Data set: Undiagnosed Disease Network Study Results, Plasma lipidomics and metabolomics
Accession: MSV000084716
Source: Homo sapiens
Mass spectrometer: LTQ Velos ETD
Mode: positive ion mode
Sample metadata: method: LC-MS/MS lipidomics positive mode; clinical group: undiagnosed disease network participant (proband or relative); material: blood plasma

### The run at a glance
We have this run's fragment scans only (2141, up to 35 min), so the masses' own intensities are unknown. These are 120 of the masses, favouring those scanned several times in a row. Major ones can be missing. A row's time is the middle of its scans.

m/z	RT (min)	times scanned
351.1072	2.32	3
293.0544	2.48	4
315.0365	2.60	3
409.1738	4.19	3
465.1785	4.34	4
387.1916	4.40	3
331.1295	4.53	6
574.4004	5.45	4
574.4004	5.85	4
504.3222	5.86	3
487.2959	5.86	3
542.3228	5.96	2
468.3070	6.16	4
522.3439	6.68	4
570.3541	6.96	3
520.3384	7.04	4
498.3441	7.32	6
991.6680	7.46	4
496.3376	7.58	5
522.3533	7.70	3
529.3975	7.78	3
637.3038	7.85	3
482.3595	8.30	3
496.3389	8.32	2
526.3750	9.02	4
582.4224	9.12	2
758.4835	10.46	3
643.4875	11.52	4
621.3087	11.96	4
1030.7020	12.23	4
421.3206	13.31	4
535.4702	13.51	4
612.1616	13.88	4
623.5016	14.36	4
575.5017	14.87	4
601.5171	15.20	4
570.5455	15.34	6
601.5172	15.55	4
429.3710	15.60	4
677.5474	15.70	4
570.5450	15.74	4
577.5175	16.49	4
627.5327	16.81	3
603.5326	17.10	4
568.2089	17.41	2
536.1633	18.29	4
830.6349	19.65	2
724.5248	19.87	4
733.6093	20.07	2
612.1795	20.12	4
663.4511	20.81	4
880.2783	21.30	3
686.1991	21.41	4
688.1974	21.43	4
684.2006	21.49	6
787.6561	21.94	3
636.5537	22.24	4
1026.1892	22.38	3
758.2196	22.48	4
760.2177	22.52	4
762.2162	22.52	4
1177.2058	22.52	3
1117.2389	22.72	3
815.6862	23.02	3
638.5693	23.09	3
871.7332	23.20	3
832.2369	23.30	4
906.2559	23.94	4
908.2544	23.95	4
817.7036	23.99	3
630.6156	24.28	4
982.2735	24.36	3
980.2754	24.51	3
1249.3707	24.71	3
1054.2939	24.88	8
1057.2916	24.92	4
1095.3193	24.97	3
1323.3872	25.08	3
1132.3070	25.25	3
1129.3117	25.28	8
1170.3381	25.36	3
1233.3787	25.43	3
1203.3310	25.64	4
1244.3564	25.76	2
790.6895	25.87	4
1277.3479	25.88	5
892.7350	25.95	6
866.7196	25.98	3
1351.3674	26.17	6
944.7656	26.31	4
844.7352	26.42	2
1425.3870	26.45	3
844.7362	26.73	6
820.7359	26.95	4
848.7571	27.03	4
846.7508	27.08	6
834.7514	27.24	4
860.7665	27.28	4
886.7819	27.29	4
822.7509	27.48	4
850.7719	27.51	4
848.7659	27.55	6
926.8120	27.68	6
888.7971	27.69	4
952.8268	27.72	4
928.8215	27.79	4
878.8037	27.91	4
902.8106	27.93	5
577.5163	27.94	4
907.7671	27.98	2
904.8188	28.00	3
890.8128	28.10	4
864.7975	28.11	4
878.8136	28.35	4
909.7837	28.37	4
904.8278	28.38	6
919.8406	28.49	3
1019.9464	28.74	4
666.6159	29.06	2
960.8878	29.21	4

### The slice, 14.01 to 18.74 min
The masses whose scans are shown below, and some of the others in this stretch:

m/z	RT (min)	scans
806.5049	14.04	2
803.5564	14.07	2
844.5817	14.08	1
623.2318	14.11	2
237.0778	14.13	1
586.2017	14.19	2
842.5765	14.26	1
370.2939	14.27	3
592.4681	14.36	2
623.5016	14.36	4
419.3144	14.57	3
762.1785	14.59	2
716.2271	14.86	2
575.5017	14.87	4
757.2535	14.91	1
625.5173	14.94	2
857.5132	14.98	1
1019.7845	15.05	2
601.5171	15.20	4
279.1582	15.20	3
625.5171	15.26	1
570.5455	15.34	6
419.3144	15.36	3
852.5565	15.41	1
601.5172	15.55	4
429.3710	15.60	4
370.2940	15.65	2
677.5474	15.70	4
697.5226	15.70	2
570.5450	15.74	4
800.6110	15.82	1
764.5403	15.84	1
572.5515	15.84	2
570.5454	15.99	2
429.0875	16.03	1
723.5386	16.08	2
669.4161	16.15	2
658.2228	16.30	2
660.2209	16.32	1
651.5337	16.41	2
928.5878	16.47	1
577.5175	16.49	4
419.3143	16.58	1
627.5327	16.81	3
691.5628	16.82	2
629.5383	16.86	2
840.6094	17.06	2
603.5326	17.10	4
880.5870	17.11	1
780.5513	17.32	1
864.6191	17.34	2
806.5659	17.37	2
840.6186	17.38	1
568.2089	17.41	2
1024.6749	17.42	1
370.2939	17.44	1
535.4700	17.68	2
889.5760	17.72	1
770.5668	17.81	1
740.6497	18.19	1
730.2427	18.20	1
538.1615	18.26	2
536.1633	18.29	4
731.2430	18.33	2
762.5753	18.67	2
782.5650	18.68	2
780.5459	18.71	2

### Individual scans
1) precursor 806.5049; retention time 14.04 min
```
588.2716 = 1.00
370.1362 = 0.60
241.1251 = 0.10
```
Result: Ion formula probably C48H69N3NaO6+. A better scan would help confirm this.

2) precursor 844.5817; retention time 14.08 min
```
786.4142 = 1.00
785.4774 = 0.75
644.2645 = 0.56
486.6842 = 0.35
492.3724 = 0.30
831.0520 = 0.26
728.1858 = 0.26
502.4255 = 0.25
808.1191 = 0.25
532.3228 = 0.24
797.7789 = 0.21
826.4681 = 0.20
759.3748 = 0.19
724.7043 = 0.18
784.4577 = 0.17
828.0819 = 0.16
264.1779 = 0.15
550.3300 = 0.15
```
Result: Ion formula probably C49H83NO8P+. Much of the strong signal is not assigned to this ion.

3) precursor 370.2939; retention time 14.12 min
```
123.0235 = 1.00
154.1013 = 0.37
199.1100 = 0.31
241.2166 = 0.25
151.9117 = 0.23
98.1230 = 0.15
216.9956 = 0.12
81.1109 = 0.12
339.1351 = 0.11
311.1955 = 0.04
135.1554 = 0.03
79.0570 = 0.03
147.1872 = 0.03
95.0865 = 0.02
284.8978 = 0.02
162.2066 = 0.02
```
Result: Ion formula probably C21H40NO4+.

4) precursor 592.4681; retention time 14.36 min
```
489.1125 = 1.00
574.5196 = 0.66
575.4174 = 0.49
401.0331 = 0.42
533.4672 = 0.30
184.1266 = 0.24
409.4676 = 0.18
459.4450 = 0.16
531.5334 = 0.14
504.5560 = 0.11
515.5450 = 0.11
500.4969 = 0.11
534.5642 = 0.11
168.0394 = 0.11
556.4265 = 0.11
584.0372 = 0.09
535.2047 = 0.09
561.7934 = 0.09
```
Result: Composition C32H67NO6P+; not identified further. A better scan would help confirm this.

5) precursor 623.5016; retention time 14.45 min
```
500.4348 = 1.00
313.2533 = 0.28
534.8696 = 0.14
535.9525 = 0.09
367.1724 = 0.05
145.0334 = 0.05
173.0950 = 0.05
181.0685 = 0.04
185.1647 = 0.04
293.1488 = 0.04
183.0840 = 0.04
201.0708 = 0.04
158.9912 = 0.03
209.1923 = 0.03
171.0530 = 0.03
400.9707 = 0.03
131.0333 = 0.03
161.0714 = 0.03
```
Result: Likely formula C41H68O5 ([M+H-H2O]+, ion C41H67O4+). A better scan would help confirm this.
Annotated peaks: m/z 500.4348 C37H56+• | m/z 313.2533 C22H33O+ | m/z 173.0950 C12H13O+

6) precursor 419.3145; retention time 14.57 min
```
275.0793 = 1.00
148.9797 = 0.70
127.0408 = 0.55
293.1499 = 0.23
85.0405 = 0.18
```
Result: Composition C26H43O4+; not identified further. A better scan would help confirm this. Much of the strong signal is not assigned to this ion.

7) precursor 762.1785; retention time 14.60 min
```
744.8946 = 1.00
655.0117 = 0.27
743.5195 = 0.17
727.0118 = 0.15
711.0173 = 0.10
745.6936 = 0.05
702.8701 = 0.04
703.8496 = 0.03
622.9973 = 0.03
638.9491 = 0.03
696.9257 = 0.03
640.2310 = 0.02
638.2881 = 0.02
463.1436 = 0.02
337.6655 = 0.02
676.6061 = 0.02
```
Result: Reads as siloxane background ion. A better scan would help confirm this.

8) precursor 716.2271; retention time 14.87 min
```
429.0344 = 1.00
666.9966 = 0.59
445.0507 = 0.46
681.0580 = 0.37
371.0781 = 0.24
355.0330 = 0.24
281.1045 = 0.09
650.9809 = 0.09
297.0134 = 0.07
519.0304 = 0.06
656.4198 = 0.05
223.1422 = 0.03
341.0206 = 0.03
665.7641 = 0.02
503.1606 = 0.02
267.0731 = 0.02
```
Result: Reads as siloxane background ion. A better scan would help confirm this.

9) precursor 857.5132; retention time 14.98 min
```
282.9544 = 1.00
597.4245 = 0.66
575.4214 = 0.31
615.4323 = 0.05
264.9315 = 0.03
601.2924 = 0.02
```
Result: Ion formula probably C43H79NaO13P+. A better scan would help confirm this.

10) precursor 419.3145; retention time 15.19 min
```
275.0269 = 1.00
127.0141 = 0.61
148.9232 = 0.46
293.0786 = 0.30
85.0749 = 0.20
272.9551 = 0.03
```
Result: Ion formula probably C26H43O4+. A better scan would help confirm this. Much of the strong signal is not assigned to this ion.

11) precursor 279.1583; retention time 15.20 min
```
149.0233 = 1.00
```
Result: Likely formula C16H22O4 ([M+H]+, ion C16H23O4+).
Chance of each structure for C16H22O4 [M+H]+: Dibutyl phthalate, CCCCOC(=O)c1ccccc1C(=O)OCCCC 0.27 | Diisobutyl phthalate, CC(C)COC(=O)c1ccccc1C(=O)OCC(C)C 0.06 | Octyl hydrogen phthalate, CCCCCCCCOC(=O)c1ccccc1C(=O)O 0.06 | none of these 0.61
Annotated peaks: m/z 149.0233 C8H5O3+

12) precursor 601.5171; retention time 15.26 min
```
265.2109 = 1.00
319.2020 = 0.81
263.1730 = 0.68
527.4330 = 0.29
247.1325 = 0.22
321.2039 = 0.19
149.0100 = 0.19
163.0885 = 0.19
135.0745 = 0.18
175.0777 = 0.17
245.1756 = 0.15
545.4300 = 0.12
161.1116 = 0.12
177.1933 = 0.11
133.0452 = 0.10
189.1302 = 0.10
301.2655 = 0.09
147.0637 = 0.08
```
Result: Ion formula probably C39H69O4+. A better scan would help confirm this. Much of the strong signal is not assigned to this ion.

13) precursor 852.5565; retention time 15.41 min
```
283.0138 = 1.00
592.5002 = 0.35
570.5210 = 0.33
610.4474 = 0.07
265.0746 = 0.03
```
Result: Ion formula probably C43H83NO13P+. Another ion of the same compound would help confirm this.
Annotated peaks: m/z 283.0138 C15H8O4P+

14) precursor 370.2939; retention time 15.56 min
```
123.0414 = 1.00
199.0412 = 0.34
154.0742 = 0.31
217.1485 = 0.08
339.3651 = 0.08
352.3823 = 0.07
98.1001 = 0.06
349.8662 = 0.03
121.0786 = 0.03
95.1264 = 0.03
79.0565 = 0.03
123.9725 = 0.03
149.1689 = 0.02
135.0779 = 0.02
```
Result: Ion formula probably C21H40NO4+. A better scan would help confirm this. Much of the strong signal is not assigned to this ion.

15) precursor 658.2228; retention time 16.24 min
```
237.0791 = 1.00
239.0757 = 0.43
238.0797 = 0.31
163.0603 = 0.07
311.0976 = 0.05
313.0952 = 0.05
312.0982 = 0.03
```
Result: Tentative formulas, best first: C34H37NNaO11+ 0.12.

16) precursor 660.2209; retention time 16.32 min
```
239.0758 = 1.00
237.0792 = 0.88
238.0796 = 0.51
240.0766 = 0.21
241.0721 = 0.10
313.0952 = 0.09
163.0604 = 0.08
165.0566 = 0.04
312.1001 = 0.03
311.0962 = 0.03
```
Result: Not annotated.

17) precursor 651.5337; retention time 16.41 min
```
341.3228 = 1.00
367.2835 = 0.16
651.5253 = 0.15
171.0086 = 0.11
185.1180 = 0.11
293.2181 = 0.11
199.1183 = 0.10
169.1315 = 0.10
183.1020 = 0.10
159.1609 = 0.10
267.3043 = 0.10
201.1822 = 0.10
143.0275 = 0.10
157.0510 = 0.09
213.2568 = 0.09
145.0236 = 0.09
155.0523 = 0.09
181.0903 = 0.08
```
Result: Composition C43H71O4+; not identified further. A better scan would help confirm this.

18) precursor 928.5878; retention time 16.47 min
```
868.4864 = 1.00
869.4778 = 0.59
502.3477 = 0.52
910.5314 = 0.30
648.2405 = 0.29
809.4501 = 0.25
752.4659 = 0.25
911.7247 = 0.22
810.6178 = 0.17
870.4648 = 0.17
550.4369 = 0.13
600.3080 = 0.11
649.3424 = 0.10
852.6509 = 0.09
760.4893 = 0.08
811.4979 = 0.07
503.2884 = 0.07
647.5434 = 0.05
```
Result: Ion formula probably C49H87NO13P+. Much of the strong signal is not assigned to this ion.

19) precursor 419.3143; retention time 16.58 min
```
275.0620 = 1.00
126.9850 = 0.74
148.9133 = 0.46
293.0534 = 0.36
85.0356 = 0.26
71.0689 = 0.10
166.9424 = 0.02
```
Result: Ion formula probably C26H43O4+. A better scan would help confirm this. Much of the strong signal is not assigned to this ion.

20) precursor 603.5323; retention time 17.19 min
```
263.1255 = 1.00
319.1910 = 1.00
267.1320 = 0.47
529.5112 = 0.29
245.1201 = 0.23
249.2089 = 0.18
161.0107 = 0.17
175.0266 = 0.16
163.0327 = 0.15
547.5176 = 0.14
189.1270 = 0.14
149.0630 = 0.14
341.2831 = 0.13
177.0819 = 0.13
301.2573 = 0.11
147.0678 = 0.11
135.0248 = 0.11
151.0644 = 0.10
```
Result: Ion formula probably C39H71O4+.

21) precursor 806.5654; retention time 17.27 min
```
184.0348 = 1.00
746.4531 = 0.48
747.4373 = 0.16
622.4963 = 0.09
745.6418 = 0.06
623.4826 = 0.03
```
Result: Ion formula probably C46H81NO8P+. A better scan would help confirm this.

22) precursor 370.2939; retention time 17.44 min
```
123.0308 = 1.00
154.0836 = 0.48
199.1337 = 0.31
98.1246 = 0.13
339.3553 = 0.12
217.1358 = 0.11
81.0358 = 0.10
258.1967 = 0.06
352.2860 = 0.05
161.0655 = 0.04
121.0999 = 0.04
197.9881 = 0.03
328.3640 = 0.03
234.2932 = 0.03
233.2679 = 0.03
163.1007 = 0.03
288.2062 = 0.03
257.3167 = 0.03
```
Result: Ion formula probably C21H40NO4+.

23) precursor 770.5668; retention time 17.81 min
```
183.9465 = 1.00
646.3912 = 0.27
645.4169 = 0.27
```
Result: Ion formula probably C43H81NO8P+. A better scan would help confirm this. Much of the strong signal is not assigned to this ion.

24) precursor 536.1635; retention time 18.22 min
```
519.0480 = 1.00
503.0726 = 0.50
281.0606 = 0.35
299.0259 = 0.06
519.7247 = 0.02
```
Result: Reads as siloxane background ion. A better scan would help confirm this.

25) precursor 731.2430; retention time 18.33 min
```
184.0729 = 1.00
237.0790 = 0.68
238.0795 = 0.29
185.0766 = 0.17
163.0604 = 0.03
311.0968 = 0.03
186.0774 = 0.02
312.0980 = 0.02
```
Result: Tentative formulas, best first: C26H43N4O20+ 0.14.

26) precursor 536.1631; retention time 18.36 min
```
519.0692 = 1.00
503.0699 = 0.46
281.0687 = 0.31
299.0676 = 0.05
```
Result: Reads as siloxane background ion. A better scan would help confirm this.

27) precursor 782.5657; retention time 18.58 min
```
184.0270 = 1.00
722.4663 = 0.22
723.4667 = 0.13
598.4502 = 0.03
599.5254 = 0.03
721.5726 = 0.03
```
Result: Ion formula probably C44H81NO8P+.

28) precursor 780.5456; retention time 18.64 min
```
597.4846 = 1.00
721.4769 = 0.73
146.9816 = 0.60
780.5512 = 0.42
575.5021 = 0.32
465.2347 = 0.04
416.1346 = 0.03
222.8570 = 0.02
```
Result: Likely formula C42H80NO8P ([M+Na]+, ion C42H80NNaO8P+). Class: Glycerophospholipids.
Annotated peaks: m/z 780.5512 precursor | m/z 721.4769 C39H71NaO8P+ (loss of C3H9N) | m/z 146.9816 C2H5NaO4P+

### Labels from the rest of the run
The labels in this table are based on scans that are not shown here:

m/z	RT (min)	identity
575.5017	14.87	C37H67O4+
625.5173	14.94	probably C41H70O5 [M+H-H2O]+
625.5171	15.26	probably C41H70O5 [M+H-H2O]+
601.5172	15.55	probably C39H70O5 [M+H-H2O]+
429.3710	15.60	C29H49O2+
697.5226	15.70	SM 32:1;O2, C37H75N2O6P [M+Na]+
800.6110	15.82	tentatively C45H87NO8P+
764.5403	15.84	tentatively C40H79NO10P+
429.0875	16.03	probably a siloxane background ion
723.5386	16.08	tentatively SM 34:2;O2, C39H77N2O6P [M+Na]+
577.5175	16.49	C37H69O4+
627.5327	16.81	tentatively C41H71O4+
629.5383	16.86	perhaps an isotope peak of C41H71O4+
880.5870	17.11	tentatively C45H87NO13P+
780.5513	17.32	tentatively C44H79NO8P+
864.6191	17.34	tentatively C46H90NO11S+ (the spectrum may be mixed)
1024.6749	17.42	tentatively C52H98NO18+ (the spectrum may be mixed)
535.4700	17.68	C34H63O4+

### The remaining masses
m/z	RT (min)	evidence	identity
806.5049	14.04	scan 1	tentatively C48H69N3NaO6+
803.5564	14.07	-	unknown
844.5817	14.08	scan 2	tentatively C49H83NO8P+ (the spectrum may be mixed)
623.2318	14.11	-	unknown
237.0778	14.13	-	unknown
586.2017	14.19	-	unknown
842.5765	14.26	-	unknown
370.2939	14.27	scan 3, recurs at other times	tentatively C21H40NO4+ (perhaps background, or a peak's tail)
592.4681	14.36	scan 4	probably C32H67NO6P+
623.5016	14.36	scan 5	probably C41H68O5 [M+H-H2O]+
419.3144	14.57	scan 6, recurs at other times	probably C26H43O4+ (the spectrum may be mixed) (perhaps background, or a peak's tail)
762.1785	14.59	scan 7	probably a siloxane background ion
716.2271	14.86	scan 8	probably a siloxane background ion
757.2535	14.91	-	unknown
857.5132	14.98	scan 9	tentatively C43H79NaO13P+
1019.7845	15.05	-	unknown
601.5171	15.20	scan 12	tentatively C39H69O4+ (the spectrum may be mixed)
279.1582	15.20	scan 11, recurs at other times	probably C16H22O4 [M+H]+ (perhaps background, or a peak's tail)
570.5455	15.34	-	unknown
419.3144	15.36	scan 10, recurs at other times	tentatively C26H43O4+ (the spectrum may be mixed) (perhaps background, or a peak's tail)
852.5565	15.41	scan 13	tentatively C43H83NO13P+
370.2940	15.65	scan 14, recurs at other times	tentatively C21H40NO4+ (the spectrum may be mixed) (perhaps background, or a peak's tail)
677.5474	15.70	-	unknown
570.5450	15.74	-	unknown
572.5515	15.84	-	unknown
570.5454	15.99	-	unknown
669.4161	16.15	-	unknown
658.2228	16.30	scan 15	unknown
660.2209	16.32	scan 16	unknown
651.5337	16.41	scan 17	probably C43H71O4+
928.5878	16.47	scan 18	tentatively C49H87NO13P+ (the spectrum may be mixed)
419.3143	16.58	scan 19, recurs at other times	tentatively C26H43O4+ (the spectrum may be mixed) (perhaps background, or a peak's tail)
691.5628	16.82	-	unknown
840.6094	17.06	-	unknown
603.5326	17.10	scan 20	tentatively C39H71O4+
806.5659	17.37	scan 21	tentatively C46H81NO8P+
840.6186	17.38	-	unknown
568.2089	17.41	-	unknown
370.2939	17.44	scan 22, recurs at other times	tentatively C21H40NO4+ (perhaps background, or a peak's tail)
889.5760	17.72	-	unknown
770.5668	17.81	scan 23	tentatively C43H81NO8P+ (the spectrum may be mixed)
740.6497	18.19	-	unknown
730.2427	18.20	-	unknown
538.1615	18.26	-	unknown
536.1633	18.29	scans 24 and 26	probably a siloxane background ion
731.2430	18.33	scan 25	unknown
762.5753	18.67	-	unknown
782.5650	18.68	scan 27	tentatively C44H81NO8P+
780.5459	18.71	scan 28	probably C42H80NO8P [M+Na]+